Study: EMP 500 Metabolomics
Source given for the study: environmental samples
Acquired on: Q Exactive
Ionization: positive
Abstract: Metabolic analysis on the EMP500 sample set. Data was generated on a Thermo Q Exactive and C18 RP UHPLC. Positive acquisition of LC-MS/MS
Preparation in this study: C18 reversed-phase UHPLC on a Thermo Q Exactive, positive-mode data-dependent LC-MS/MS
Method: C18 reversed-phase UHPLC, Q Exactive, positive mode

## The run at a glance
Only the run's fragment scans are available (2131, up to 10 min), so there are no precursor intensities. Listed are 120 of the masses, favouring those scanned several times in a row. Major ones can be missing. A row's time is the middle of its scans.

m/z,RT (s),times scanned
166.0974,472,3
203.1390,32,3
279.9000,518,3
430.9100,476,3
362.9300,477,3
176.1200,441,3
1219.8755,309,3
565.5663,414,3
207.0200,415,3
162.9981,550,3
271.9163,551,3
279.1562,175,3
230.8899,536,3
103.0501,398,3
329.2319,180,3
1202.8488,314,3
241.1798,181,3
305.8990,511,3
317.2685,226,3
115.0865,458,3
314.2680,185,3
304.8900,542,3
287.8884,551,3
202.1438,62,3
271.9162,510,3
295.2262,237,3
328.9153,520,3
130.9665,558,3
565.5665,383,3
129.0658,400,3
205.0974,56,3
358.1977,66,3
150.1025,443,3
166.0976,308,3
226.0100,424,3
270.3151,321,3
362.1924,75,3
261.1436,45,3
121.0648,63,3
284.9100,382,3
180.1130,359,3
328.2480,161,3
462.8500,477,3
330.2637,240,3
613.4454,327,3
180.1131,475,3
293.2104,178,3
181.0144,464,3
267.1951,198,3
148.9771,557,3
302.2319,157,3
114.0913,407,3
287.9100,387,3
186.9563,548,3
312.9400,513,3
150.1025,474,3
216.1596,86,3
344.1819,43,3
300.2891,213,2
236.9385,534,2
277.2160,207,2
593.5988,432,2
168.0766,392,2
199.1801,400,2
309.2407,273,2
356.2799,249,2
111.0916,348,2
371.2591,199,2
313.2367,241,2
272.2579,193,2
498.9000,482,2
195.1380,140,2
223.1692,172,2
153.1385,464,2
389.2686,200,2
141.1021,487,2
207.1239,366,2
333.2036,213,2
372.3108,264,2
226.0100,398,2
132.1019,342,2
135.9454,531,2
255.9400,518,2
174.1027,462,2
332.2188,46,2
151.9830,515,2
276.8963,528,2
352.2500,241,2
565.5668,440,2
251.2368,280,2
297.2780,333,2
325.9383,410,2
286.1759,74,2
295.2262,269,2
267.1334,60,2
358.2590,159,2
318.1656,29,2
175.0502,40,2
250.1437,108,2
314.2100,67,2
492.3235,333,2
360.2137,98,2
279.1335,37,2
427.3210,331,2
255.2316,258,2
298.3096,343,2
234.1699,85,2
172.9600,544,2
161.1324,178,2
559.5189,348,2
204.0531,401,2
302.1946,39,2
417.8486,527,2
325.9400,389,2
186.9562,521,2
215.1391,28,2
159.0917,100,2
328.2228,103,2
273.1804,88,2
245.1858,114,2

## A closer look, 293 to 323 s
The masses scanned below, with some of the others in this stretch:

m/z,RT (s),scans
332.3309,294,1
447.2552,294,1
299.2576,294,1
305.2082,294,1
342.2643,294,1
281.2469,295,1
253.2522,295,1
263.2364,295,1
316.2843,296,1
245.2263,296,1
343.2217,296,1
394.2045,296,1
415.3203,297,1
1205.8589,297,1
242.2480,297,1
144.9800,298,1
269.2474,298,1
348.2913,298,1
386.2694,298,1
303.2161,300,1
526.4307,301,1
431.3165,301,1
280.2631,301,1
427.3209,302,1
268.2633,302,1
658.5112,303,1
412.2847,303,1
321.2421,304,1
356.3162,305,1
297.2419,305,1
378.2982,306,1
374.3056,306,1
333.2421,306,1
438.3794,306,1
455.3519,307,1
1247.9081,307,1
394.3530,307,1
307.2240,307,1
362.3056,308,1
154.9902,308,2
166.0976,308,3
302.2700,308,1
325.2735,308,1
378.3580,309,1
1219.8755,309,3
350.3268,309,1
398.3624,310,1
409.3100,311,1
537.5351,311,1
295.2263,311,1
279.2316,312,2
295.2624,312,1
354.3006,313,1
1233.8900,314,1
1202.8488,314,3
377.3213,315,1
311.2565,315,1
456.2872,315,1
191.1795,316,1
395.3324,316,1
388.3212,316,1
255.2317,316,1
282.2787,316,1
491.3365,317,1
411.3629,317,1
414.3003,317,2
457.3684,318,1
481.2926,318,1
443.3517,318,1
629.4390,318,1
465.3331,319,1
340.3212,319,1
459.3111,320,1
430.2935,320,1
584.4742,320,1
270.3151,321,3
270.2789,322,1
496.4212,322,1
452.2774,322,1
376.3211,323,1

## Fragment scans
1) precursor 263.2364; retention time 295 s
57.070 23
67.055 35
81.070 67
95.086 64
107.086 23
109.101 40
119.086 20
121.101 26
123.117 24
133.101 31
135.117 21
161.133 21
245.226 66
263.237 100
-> Ion formula C18H31O+; adduct and structure open. Likely class: Fatty Acyls.
Peak assignments: 263.237 = C18H31O+ precursor; 245.226 = C18H29+; 161.133 = C12H17+; 135.117 = C10H15+; 133.101 = C10H13+; 123.117 = C9H15+; 121.101 = C9H13+; 119.086 = C9H11+; 109.101 = C8H13+; 107.086 = C8H11+; 95.086 = C7H11+; 81.070 = C6H9+; 67.055 = C5H7+; 57.070 = C4H9+

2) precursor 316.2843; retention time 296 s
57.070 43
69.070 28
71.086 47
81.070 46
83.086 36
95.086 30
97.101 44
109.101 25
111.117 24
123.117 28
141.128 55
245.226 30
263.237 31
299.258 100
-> Level 3: related to the [M+NH4]+ ion of Neodihydroprotolichesterinic acid, CC1C(=O)OC(CCCCCCCCCC(C)(C)C)C1C(=O)O, with -CO (-27.9949 Da). Likely C18H34O3, observed as [M+NH4]+. The link is tentative.
Peak assignments: 299.258 = C18H35O3+; 263.237 = C18H31O+; 245.226 = C18H29+; 123.117 = C9H15+; 111.117 = C8H15+; 109.101 = C8H13+; 97.101 = C7H13+; 95.086 = C7H11+; 83.086 = C6H11+; 81.070 = C6H9+; 71.086 = C5H11+; 69.070 = C5H9+; 57.070 = C4H9+

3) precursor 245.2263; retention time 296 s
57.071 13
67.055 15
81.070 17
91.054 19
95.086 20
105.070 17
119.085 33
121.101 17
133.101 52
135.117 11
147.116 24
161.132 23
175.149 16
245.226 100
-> Ion formula C18H29+; adduct and structure open.
Peak assignments: 245.226 = C18H29+ precursor; 175.149 = C13H19+; 161.132 = C12H17+; 147.116 = C11H15+; 135.117 = C10H15+; 133.101 = C10H13+; 121.101 = C9H13+; 119.085 = C9H11+; 105.070 = C8H9+; 95.086 = C7H11+; 91.054 = C7H7+; 81.070 = C6H9+; 67.055 = C5H7+; 57.071 = C4H9+

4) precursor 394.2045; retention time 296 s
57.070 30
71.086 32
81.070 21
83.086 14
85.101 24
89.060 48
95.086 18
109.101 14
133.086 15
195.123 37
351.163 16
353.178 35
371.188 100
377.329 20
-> Ion formula C15H33NNaO9+; adduct and structure open. This ion alone may not settle the call.
Peak assignments: 351.163 = C13H28NaO9+; 195.123 = C8H19O5+; 133.086 = C6H13O3+; 109.101 = C8H13+; 95.086 = C7H11+; 89.060 = C4H9O2+; 85.101 = C6H13+; 83.086 = C6H11+; 81.070 = C6H9+; 71.086 = C5H11+; 57.070 = C4H9+

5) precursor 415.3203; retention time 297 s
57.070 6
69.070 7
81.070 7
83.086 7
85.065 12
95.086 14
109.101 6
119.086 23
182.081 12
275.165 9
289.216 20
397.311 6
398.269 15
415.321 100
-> Ion formula C27H43O3+; adduct and structure open.
Peak assignments: 415.321 = C27H43O3+ precursor; 397.311 = C27H41O2+; 289.216 = C19H29O2+; 275.165 = C17H23O3+; 119.086 = C9H11+; 109.101 = C8H13+; 95.086 = C7H11+; 85.065 = C5H9O+; 83.086 = C6H11+; 81.070 = C6H9+; 69.070 = C5H9+; 57.070 = C4H9+

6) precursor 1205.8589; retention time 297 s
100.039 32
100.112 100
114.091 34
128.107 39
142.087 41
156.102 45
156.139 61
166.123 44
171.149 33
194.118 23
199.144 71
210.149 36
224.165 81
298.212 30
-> C61H113N12O12+; most likely C61H109N11O12 as [M+NH4]+. No structure assigned.
Ranked candidates for C61H109N11O12 [M+NH4]+: Cyclosporin B, CC=CCC(C)C(O)C1C(=O)NC(C)C(=O)N(C)CC(=O)N(C)C(CC(C)C)C(=O)NC(C(C)C)C(=O)N(C)C(CC(C)C)C(=O)NC(C)C(=O)NC(C)C(=O)N(C)C(CC(C)C)C(=O)N(C)C(CC(C)C)C(=O)N(C)C(C(C)C)C(=O)N1C 0.10; something else 0.90
Peak assignments: 298.212 = C15H28N3O3+; 224.165 = C13H22NO2+; 210.149 = C12H20NO2+; 199.144 = C10H19N2O2+; 194.118 = C11H16NO2+; 171.149 = C9H19N2O+; 166.123 = C10H16NO+; 156.139 = C9H18NO+; 156.102 = C8H14NO2+; 142.087 = C7H12NO2+; 128.107 = C7H14NO+; 114.091 = C6H12NO+; 100.112 = C6H14N+; 100.039 = C4H6NO2+

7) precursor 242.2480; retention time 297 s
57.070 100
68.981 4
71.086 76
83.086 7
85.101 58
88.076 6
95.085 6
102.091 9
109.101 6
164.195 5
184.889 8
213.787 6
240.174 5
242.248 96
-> Ion formula C15H32NO+; adduct and structure open.
Peak assignments: 242.248 = C15H32NO+ precursor; 109.101 = C8H13+; 102.091 = C5H12NO+; 95.085 = C7H11+; 88.076 = C4H10NO+; 85.101 = C6H13+; 83.086 = C6H11+; 71.086 = C5H11+; 57.070 = C4H9+

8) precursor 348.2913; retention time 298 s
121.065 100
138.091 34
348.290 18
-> Level 2: C22H37NO2 | [M+H]+ | CCCCCCCCCCCCCC(=O)NCCc1ccc(O)cc1 Chain, branch and double-bond positions are not determined.
Peak assignments: 348.290 = C22H38NO2+ precursor; 138.091 = C8H12NO+; 121.065 = C8H9O+

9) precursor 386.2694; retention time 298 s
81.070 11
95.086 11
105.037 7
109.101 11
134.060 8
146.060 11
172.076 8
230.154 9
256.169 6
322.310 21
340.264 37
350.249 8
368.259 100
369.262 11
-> Ion formula C24H36NO3+; adduct and structure open. This scan alone may not settle the call.
Peak assignments: 368.259 = C24H34NO2+; 350.249 = C24H32NO+; 340.264 = C23H34NO+; 256.169 = C17H22NO+; 230.154 = C15H20NO+; 172.076 = C11H10NO+; 146.060 = C9H8NO+; 134.060 = C8H8NO+; 109.101 = C8H13+; 95.086 = C7H11+; 81.070 = C6H9+

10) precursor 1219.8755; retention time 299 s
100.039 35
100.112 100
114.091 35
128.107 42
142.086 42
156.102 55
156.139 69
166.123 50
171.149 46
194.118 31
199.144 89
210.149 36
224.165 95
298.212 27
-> C62H115N12O12+; most likely C62H111N11O12 as [M+NH4]+. No structure assigned. Likely class: Peptidomimetics.
Peak assignments: 298.212 = C15H28N3O3+; 224.165 = C13H22NO2+; 210.149 = C12H20NO2+; 199.144 = C10H19N2O2+; 194.118 = C11H16NO2+; 171.149 = C9H19N2O+; 166.123 = C10H16NO+; 156.139 = C9H18NO+; 156.102 = C8H14NO2+; 142.086 = C7H12NO2+; 128.107 = C7H14NO+; 114.091 = C6H12NO+; 100.112 = C6H14N+; 100.039 = C4H6NO2+

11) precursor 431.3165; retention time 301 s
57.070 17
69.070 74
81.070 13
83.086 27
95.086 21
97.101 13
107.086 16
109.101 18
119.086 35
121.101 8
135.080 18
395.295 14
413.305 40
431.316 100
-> Ion formula C27H43O4+; adduct and structure open.
Peak assignments: 431.316 = C27H43O4+ precursor; 413.305 = C27H41O3+; 395.295 = C27H39O2+; 135.080 = C9H11O+; 121.101 = C9H13+; 119.086 = C9H11+; 109.101 = C8H13+; 107.086 = C8H11+; 97.101 = C7H13+; 95.086 = C7H11+; 83.086 = C6H11+; 81.070 = C6H9+; 69.070 = C5H9+; 57.070 = C4H9+

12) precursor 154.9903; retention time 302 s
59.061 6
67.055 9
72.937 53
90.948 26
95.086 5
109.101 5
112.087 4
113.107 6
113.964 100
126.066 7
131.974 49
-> Likely inorganic or metal-containing ion.

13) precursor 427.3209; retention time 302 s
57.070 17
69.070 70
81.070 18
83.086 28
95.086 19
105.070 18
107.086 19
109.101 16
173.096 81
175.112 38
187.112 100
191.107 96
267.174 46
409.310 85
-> Ion formula C28H43O3+; adduct and structure open.
Peak assignments: 409.310 = C28H41O2+; 267.174 = C19H23O+; 191.107 = C12H15O2+; 187.112 = C13H15O+; 175.112 = C12H15O+; 173.096 = C12H13O+; 109.101 = C8H13+; 107.086 = C8H11+; 105.070 = C8H9+; 95.086 = C7H11+; 83.086 = C6H11+; 81.070 = C6H9+; 69.070 = C5H9+; 57.070 = C4H9+

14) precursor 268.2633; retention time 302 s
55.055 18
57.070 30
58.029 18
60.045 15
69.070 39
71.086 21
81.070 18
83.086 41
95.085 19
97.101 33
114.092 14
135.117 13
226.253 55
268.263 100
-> Ion formula C17H34NO+; adduct and structure open.
Ranked candidates for C17H33NO [M+H]+: N-[(E)-pentadec-2-enyl]acetamide, CCCCCCCCCCCCC=CCNC(C)=O 0.12; something else 0.88
Peak assignments: 268.263 = C17H34NO+ precursor; 226.253 = C15H32N+; 135.117 = C10H15+; 114.092 = C6H12NO+; 97.101 = C7H13+; 95.085 = C7H11+; 83.086 = C6H11+; 81.070 = C6H9+; 71.086 = C5H11+; 69.070 = C5H9+; 60.045 = C2H6NO+; 58.029 = C2H4NO+; 57.070 = C4H9+; 55.055 = C4H7+

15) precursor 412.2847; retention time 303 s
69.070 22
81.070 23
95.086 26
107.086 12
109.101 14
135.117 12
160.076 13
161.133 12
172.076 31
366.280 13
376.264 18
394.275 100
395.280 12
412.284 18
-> Ion formula probably C26H38NO3+.
Peak assignments: 412.284 = C26H38NO3+ precursor; 394.275 = C26H36NO2+; 376.264 = C26H34NO+; 366.280 = C25H36NO+; 172.076 = C11H10NO+; 161.133 = C12H17+; 160.076 = C10H10NO+; 135.117 = C10H15+; 109.101 = C8H13+; 107.086 = C8H11+; 95.086 = C7H11+; 81.070 = C6H9+; 69.070 = C5H9+

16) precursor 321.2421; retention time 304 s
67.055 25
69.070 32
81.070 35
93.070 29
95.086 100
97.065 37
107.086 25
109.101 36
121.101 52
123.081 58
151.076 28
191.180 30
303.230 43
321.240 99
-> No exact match. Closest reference: FA 20:3;O ([M+H-H2O]+ 305.2475), shifted by +15.9949 (+O). That gives C20H33O3+. Treat the relationship as a lead only.
Peak assignments: 321.240 = C20H33O3+ precursor; 303.230 = C20H31O2+; 191.180 = C14H23+; 151.076 = C9H11O2+; 123.081 = C8H11O+; 121.101 = C9H13+; 109.101 = C8H13+; 107.086 = C8H11+; 97.065 = C6H9O+; 95.086 = C7H11+; 93.070 = C7H9+; 81.070 = C6H9+; 69.070 = C5H9+; 67.055 = C5H7+

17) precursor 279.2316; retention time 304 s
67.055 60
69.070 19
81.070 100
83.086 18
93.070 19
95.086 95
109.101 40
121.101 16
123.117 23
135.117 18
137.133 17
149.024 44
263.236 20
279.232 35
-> Ion formula C18H31O2+; adduct and structure open. Likely class: Fatty Acyls.
Peak assignments: 279.232 = C18H31O2+ precursor; 137.133 = C10H17+; 135.117 = C10H15+; 123.117 = C9H15+; 121.101 = C9H13+; 109.101 = C8H13+; 95.086 = C7H11+; 93.070 = C7H9+; 83.086 = C6H11+; 81.070 = C6H9+; 69.070 = C5H9+; 67.055 = C5H7+

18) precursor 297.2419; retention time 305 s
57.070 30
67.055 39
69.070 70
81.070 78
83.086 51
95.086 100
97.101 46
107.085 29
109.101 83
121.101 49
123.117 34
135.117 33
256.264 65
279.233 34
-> Ion formula C18H33O3+; adduct and structure open.
Peak assignments: 279.233 = C18H31O2+; 135.117 = C10H15+; 123.117 = C9H15+; 121.101 = C9H13+; 109.101 = C8H13+; 107.085 = C8H11+; 97.101 = C7H13+; 95.086 = C7H11+; 83.086 = C6H11+; 81.070 = C6H9+; 69.070 = C5H9+; 67.055 = C5H7+; 57.070 = C4H9+

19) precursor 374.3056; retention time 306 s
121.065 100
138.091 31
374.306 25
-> C24H40NO2+; most likely C24H39NO2 as [M+H]+. No structure assigned. Likely class: Phenols.
Peak assignments: 374.306 = C24H40NO2+ precursor; 138.091 = C8H12NO+; 121.065 = C8H9O+

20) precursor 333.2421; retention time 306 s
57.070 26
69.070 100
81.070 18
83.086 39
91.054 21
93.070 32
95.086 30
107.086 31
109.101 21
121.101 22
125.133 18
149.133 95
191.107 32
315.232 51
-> C21H33O3+; most likely C21H32O3 as [M+H]+. No structure assigned.
Ranked candidates for C21H32O3 [M+H]+: Demethylincisterol A3, CC(C)C(C)C=CC(C)C1CCC2C3=CC(=O)OC3(O)CCC21C 0.33; Camphosterol A, CC(C=CC(C)C1CCC2C3=CC(=O)OC3CCC21C)C(C)CO 0.12; Fusariumin C, CCC(C)C(C)C=CC(C)C1CCC2=C(C(=O)O)C(=O)CCC21C 0.05; Fusosteride A, CC(C)C(C)C=CC(C)C1CCC2=C(CC(=O)O)C(=O)CCC21C 0.05; something else 0.45
Peak assignments: 315.232 = C21H31O2+; 191.107 = C12H15O2+; 149.133 = C11H17+; 125.133 = C9H17+; 121.101 = C9H13+; 109.101 = C8H13+; 107.086 = C8H11+; 95.086 = C7H11+; 93.070 = C7H9+; 91.054 = C7H7+; 83.086 = C6H11+; 81.070 = C6H9+; 69.070 = C5H9+; 57.070 = C4H9+

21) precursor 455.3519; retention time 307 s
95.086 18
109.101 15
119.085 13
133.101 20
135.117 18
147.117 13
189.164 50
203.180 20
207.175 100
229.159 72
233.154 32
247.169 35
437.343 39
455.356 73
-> Formula C30H46O3, ion [M+H]+. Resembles 3-Hydroxy-11-ursen-28,13-olide (CC1CCC23CCC4(C)C5(C)CCC6C(C)(C)C(O)CCC6(C)C5C=CC4(OC2=O)C3C1C) but not peak for peak; possibly an isomer.
Peak assignments: 455.356 = C30H47O3+ precursor; 437.343 = C30H45O2+; 247.169 = C16H23O2+; 229.159 = C16H21O+; 207.175 = C14H23O+; 203.180 = C15H23+; 189.164 = C14H21+; 147.117 = C11H15+; 135.117 = C10H15+; 133.101 = C10H13+; 119.085 = C9H11+; 109.101 = C8H13+; 95.086 = C7H11+

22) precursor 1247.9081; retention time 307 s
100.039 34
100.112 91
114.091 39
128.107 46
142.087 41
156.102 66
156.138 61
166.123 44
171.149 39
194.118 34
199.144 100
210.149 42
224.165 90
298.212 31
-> C64H119N12O12+; most likely C64H115N11O12 as [M+NH4]+. No structure assigned. Likely class: Peptidomimetics.
Ranked candidates for C64H115N11O12 [M+NH4]+: CC=CCC(C)C(O)C1C(=O)NC(CC)C(=O)N(C)CC(=O)N(C)C(CC(C)C)C(=O)NC(C(C)C)C(=O)N(C)C(CC(C)C)C(=O)NC(C(C)C)C(=O)NC(C)C(=O)N(C)C(CC(C)C)C(=O)N(C)C(CC(C)C)C(=O)N(C)C(C(C)C)C(=O)N1C 0.19; CC=CCC(C)C(O)C1C(=O)NC(CCC)C(=O)N(C)CC(=O)N(C)C(CC(C)C)C(=O)NC(CC(C)C)C(=O)N(C)C(CC(C)C)C(=O)NC(C)C(=O)NC(C)C(=O)N(C)C(CC(C)C)C(=O)N(C)C(CC(C)C)C(=O)N(C)C(C(C)C)C(=O)N1C 0.03; something else 0.78
Peak assignments: 224.165 = C13H22NO2+; 210.149 = C12H20NO2+; 199.144 = C10H19N2O2+; 194.118 = C11H16NO2+; 171.149 = C9H19N2O+; 166.123 = C10H16NO+; 156.138 = C9H18NO+; 156.102 = C8H14NO2+; 142.087 = C7H12NO2+; 128.107 = C7H14NO+; 114.091 = C6H12NO+; 100.112 = C6H14N+; 100.039 = C4H6NO2+

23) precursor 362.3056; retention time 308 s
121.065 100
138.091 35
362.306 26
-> Ion formula C23H40NO2+; adduct and structure open. Likely class: Phenols.
Peak assignments: 362.306 = C23H40NO2+ precursor; 138.091 = C8H12NO+; 121.065 = C8H9O+

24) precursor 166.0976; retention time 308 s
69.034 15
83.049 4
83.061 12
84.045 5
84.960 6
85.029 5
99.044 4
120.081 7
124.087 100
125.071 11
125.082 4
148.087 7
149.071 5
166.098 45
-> C8H12N3O+; most likely C8H11N3O as [M+H]+. No structure assigned.
Ranked candidates for C8H11N3O [M+H]+: N-(2,5-dimethylpyrimidin-4-yl)acetamide, CC(=O)Nc1nc(C)ncc1C (in silico) 0.09; CC(=O)Nc1cnc(C)nc1C (in silico) 0.04; CC(=O)Nc1nc(C)cnc1C (in silico) 0.04; something else 0.83
Peak assignments: 166.098 = C8H12N3O+ precursor; 149.071 = C8H9N2O+; 148.087 = C8H10N3+; 125.071 = C6H9N2O+; 124.087 = C6H10N3+; 84.045 = C4H6NO+; 83.061 = C4H7N2+; 83.049 = C5H7O+; 69.034 = C4H5O+

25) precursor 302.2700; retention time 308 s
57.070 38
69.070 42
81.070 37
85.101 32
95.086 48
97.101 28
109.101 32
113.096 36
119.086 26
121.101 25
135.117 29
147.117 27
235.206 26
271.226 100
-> C17H36NO3+; most likely C17H32O3 as [M+NH4]+. No structure assigned.
Peak assignments: 271.226 = C16H31O3+; 235.206 = C16H27O+; 147.117 = C11H15+; 135.117 = C10H15+; 121.101 = C9H13+; 119.086 = C9H11+; 113.096 = C7H13O+; 109.101 = C8H13+; 97.101 = C7H13+; 95.086 = C7H11+; 85.101 = C6H13+; 81.070 = C6H9+; 69.070 = C5H9+; 57.070 = C4H9+

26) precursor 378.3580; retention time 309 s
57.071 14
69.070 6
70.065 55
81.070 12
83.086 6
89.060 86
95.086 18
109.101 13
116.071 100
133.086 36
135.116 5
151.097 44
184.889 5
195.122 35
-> Ion formula C21H48NO4+; adduct and structure open. Likely class: Organooxygen compounds.
Peak assignments: 151.097 = C6H15O4+; 135.116 = C10H15+; 109.101 = C8H13+; 95.086 = C7H11+; 83.086 = C6H11+; 81.070 = C6H9+; 69.070 = C5H9+; 57.071 = C4H9+

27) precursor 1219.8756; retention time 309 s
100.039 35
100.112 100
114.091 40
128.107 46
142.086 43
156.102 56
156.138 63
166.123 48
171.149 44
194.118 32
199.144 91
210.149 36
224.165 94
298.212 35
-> C62H115N12O12+; most likely C62H111N11O12 as [M+NH4]+. No structure assigned. Likely class: Peptidomimetics.
Peak assignments: 298.212 = C15H28N3O3+; 224.165 = C13H22NO2+; 210.149 = C12H20NO2+; 199.144 = C10H19N2O2+; 194.118 = C11H16NO2+; 171.149 = C9H19N2O+; 166.123 = C10H16NO+; 156.138 = C9H18NO+; 156.102 = C8H14NO2+; 142.086 = C7H12NO2+; 128.107 = C7H14NO+; 114.091 = C6H12NO+; 100.112 = C6H14N+; 100.039 = C4H6NO2+

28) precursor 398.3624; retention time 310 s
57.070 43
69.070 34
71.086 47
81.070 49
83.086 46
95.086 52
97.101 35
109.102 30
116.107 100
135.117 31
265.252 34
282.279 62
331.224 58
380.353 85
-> C24H48NO3+; most likely C24H47NO3 as [M+H]+. No structure assigned.
Peak assignments: 380.353 = C24H46NO2+; 282.279 = C18H36NO+; 265.252 = C18H33O+; 135.117 = C10H15+; 116.107 = C6H14NO+; 109.102 = C8H13+; 97.101 = C7H13+; 95.086 = C7H11+; 83.086 = C6H11+; 81.070 = C6H9+; 71.086 = C5H11+; 69.070 = C5H9+; 57.070 = C4H9+

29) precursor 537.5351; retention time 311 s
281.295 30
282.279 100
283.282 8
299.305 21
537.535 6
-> [M+H]+ of C34H68N2O2; a weak lead is N-[2-(hexadecanoylamino)ethyl]hexadecanamide, CCCCCCCCCCCCCCCC(=O)NCCNC(=O)CCCCCCCCCCCCCCC or something close to it. Likely class: Fatty Acyls.
Peak assignments: 537.535 = C34H69N2O2+ precursor; 299.305 = C18H39N2O+; 282.279 = C18H36NO+; 281.295 = C18H37N2+

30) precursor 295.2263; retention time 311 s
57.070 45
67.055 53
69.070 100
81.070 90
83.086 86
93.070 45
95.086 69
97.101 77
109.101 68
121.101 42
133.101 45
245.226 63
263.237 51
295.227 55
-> Ion formula C18H31O3+; adduct and structure open.
Peak assignments: 295.227 = C18H31O3+ precursor; 133.101 = C10H13+; 121.101 = C9H13+; 109.101 = C8H13+; 97.101 = C7H13+; 95.086 = C7H11+; 93.070 = C7H9+; 83.086 = C6H11+; 81.070 = C6H9+; 69.070 = C5H9+; 67.055 = C5H7+; 57.070 = C4H9+

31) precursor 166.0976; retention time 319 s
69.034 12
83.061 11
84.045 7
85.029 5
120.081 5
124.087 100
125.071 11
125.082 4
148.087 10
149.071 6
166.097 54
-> C8H12N3O+; most likely C8H11N3O as [M+H]+. No structure assigned.
Ranked candidates for C8H11N3O [M+H]+: N-(2,5-dimethylpyrimidin-4-yl)acetamide, CC(=O)Nc1nc(C)ncc1C (in silico) 0.09; CC(=O)Nc1cnc(C)nc1C (in silico) 0.04; CC(=O)Nc1nc(C)cnc1C (in silico) 0.04; something else 0.83
Peak assignments: 166.097 = C8H12N3O+ precursor; 149.071 = C8H9N2O+; 148.087 = C8H10N3+; 125.071 = C6H9N2O+; 124.087 = C6H10N3+; 84.045 = C4H6NO+; 83.061 = C4H7N2+; 69.034 = C4H5O+

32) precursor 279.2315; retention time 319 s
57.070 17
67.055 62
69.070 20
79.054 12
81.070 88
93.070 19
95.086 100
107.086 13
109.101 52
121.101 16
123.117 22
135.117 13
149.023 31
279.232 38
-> Ion formula C18H31O2+; adduct and structure open. Likely class: Fatty Acyls.
Peak assignments: 279.232 = C18H31O2+ precursor; 135.117 = C10H15+; 123.117 = C9H15+; 121.101 = C9H13+; 109.101 = C8H13+; 107.086 = C8H11+; 95.086 = C7H11+; 93.070 = C7H9+; 81.070 = C6H9+; 79.054 = C6H7+; 69.070 = C5H9+; 67.055 = C5H7+; 57.070 = C4H9+

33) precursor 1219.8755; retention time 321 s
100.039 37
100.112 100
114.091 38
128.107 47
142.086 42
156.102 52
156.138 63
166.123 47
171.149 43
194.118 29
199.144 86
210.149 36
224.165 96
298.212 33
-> C62H115N12O12+; most likely C62H111N11O12 as [M+NH4]+. No structure assigned. Likely class: Peptidomimetics.
Peak assignments: 298.212 = C15H28N3O3+; 224.165 = C13H22NO2+; 210.149 = C12H20NO2+; 199.144 = C10H19N2O2+; 194.118 = C11H16NO2+; 171.149 = C9H19N2O+; 166.123 = C10H16NO+; 156.138 = C9H18NO+; 156.102 = C8H14NO2+; 142.086 = C7H12NO2+; 128.107 = C7H14NO+; 114.091 = C6H12NO+; 100.112 = C6H14N+; 100.039 = C4H6NO2+

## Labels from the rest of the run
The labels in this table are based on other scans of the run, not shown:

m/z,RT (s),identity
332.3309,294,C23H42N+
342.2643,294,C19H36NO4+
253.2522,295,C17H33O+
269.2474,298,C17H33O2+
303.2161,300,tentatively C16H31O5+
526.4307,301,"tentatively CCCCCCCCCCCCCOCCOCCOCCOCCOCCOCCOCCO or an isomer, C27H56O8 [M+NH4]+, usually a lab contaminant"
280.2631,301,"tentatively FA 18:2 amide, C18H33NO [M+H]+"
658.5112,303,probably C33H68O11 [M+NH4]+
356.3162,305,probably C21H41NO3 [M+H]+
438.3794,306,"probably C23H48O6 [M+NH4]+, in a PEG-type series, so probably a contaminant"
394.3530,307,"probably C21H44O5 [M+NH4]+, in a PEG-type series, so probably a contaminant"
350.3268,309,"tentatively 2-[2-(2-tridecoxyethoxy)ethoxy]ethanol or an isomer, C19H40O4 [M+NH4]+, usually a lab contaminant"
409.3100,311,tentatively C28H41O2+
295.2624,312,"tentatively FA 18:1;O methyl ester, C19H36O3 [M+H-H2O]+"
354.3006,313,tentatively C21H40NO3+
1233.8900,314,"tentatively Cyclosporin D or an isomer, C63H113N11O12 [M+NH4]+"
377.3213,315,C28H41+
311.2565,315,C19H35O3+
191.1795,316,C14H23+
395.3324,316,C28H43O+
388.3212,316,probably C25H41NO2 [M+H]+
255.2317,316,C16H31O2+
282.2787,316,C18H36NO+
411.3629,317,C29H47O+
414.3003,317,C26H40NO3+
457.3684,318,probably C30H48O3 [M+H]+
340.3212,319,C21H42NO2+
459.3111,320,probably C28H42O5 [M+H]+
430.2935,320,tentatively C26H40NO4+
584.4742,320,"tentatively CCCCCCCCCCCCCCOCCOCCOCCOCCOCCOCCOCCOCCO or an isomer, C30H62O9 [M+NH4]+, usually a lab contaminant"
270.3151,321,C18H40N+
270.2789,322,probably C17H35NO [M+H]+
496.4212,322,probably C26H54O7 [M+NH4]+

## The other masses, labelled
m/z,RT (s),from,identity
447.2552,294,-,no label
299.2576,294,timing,probably [M+H]+ of the molecule that gives 316.2843 (C18H34O3)
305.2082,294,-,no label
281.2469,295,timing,probably [M+H-H2O]+ of the molecule that gives 316.2843 (C18H34O3)
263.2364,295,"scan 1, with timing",probably [M+H-2H2O]+ of the molecule that gives 316.2843 (C18H34O3)
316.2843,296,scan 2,probably C18H34O3 [M+NH4]+
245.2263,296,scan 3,C18H29+
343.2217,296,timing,probably [M+2Na-H]+ of the molecule that gives 316.2843 (C18H34O3)
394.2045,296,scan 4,probably C15H33NNaO9+
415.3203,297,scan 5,C27H43O3+
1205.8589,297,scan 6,probably C61H109N11O12 [M+NH4]+
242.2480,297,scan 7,C15H32NO+
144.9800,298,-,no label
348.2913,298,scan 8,"putatively CCCCCCCCCCCCCC(=O)NCCc1ccc(O)cc1 or an isomer, C22H37NO2 [M+H]+"
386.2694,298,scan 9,probably C24H36NO3+
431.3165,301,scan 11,C27H43O4+
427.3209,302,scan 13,C28H43O3+
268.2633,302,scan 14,C17H34NO+
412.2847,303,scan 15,tentatively C26H38NO3+
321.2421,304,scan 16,C20H33O3+
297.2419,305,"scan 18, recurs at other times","C18H33O3+ (perhaps background, or a peak's tail)"
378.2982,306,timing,probably [M+Na]+ of the molecule that gives 356.3162 (C21H41NO3)
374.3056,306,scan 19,probably C24H39NO2 [M+H]+
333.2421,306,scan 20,probably C21H32O3 [M+H]+
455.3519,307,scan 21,"tentatively 3-Hydroxy-11-ursen-28,13-olide or an isomer, C30H46O3 [M+H]+"
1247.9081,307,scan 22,probably C64H115N11O12 [M+NH4]+
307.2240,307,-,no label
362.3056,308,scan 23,C23H40NO2+
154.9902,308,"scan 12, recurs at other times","probably an inorganic or metal-containing ion (perhaps background, or a peak's tail)"
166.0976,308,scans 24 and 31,probably C8H11N3O [M+H]+
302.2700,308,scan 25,probably C17H32O3 [M+NH4]+
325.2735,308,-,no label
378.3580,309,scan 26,C21H48NO4+
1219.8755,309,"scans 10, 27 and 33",probably C62H111N11O12 [M+NH4]+
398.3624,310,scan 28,probably C24H47NO3 [M+H]+
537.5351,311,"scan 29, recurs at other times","tentatively N-[2-(hexadecanoylamino)ethyl]hexadecanamide or an isomer, C34H68N2O2 [M+H]+, usually a lab contaminant (perhaps background, or a peak's tail)"
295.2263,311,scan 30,C18H31O3+
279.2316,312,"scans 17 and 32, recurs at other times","C18H31O2+ (perhaps background, or a peak's tail)"
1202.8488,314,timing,probably [M+H]+ of the molecule that gives 1219.8755 (C62H111N11O12)
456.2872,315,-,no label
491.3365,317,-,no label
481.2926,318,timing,probably [M+Na]+ of the molecule that gives 459.3111 (C28H42O5)
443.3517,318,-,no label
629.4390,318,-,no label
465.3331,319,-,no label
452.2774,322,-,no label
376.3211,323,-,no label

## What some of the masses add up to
- At 296 s, 5 masses probably come from one molecule, C18H34O3: 316.2843 [M+NH4]+, 299.2576 [M+H]+, 281.2469 [M+H-H2O]+, 263.2364 [M+H-2H2O]+ and 343.2217 [M+2Na-H]+.
- At 305 s, 2 masses probably come from one molecule, C21H41NO3: 356.3162 [M+H]+ and 378.2982 [M+Na]+.
- At 309 s, 2 masses probably come from one molecule, C62H111N11O12: 1219.8755 [M+NH4]+ and 1202.8488 [M+H]+.
- At 320 s, 2 masses probably come from one molecule, C28H42O5: 459.3111 [M+H]+ and 481.2926 [M+Na]+.